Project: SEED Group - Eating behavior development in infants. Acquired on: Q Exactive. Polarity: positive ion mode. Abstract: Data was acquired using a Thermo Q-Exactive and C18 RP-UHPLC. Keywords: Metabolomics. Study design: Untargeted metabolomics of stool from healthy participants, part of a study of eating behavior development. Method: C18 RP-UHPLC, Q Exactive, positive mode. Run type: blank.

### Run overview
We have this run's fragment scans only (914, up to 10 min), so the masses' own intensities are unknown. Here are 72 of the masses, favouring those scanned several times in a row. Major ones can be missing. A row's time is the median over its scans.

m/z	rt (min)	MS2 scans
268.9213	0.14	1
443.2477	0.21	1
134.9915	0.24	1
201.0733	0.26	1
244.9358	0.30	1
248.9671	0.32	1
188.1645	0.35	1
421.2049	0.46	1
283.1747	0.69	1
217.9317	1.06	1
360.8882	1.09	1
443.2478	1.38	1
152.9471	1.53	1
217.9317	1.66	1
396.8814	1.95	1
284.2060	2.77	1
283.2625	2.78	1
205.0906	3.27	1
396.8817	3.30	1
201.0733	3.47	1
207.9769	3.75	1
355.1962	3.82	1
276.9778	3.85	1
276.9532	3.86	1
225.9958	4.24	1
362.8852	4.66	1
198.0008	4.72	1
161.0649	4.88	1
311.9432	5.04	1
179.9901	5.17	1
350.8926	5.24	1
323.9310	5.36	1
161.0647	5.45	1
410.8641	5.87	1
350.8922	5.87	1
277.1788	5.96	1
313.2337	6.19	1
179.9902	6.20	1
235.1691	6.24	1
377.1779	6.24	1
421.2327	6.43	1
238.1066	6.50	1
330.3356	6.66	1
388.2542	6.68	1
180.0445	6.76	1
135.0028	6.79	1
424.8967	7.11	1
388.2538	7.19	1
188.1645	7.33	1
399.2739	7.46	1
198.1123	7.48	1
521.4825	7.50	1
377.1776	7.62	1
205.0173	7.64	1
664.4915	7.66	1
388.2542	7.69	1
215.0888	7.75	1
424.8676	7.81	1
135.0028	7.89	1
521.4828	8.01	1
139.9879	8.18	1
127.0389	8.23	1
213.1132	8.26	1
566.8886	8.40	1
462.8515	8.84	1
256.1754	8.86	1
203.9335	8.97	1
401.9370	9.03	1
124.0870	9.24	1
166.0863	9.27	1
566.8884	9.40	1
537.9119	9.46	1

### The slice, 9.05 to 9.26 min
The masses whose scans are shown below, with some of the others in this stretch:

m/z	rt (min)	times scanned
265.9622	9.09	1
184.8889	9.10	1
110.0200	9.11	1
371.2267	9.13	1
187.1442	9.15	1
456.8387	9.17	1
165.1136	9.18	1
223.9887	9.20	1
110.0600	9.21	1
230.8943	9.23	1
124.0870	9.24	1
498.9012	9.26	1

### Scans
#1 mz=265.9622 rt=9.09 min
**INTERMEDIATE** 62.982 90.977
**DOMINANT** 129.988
Likely inorganic or metal-containing ion. Estimated probability 0.80.

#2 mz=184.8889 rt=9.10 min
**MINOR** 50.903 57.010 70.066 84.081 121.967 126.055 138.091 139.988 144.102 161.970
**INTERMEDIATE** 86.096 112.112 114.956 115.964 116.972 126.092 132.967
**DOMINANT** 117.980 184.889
Likely inorganic or metal-containing ion. A better scan would help confirm this. Estimated probability 0.78.

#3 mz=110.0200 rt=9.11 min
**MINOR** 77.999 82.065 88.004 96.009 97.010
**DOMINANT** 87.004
Likely inorganic or metal-containing ion. A better scan would help confirm this. Estimated probability 0.89.

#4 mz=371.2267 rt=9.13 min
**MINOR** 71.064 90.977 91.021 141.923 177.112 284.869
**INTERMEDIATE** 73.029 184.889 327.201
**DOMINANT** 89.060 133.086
Likely Octaethylene glycol, OCCOCCOCCOCCOCCOCCOCCOCCO (C16H34O9, [M+H]+). Estimated probability 0.87.
Peak formulas, by exact mass:
327.201: C14H31O8+ loss of C2H4O
177.112: C8H17O4+ from *CCOCCOCCOCCO
133.086: C6H13O3+ from *CCOCCOCCO
89.060: C4H9O2+ from *CCOCCO
73.029: C3H5O2+
Chance of each structure for C16H34O9 [M+H]+:
Octaethylene glycol, OCCOCCOCCOCCOCCOCCOCCOCCO, p=0.87
something else, p=0.13

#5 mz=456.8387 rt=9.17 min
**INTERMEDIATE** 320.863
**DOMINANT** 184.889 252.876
Likely inorganic or metal-containing ion. Estimated probability 0.80.

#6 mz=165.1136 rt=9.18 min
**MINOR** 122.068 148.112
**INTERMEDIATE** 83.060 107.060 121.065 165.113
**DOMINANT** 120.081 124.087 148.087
The ion is C8H13N4+. Estimated probability 1.00.
Peak formulas, by exact mass:
165.113: precursor
148.087: C8H10N3+ loss of NH3
124.087: C6H10N3+ loss of C2H3N
107.060: C6H7N2+ loss of C2H6N2
83.060: C4H7N2+ loss of C4H6N2

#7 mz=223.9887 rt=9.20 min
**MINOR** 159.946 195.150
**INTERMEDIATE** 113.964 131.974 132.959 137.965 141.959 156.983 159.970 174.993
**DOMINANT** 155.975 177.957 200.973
Likely inorganic or metal-containing ion. Estimated probability 0.80.

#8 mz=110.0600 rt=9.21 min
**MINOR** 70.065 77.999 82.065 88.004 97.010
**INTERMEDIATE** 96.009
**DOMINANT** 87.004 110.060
The ion is C6H8NO+. A better scan would help confirm this.

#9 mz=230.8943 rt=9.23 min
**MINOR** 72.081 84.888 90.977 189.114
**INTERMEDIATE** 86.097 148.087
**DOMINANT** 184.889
Precursor loses CH2O2 to 184.889.

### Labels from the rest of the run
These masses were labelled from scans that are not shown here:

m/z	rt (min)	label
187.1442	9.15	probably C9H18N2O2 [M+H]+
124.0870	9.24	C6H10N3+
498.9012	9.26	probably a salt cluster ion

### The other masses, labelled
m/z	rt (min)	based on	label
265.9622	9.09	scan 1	probably an inorganic or metal-containing ion
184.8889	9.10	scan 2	probably an inorganic or metal-containing ion
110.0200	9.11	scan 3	probably an inorganic or metal-containing ion
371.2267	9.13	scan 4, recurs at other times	likely Octaethylene glycol, C16H34O9 [M+H]+, usually a lab contaminant (perhaps background, or a peak's tail)
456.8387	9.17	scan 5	probably an inorganic or metal-containing ion
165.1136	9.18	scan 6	C8H13N4+
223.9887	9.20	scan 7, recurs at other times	probably an inorganic or metal-containing ion (perhaps background, or a peak's tail)
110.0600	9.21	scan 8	probably C6H8NO+
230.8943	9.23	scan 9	not assigned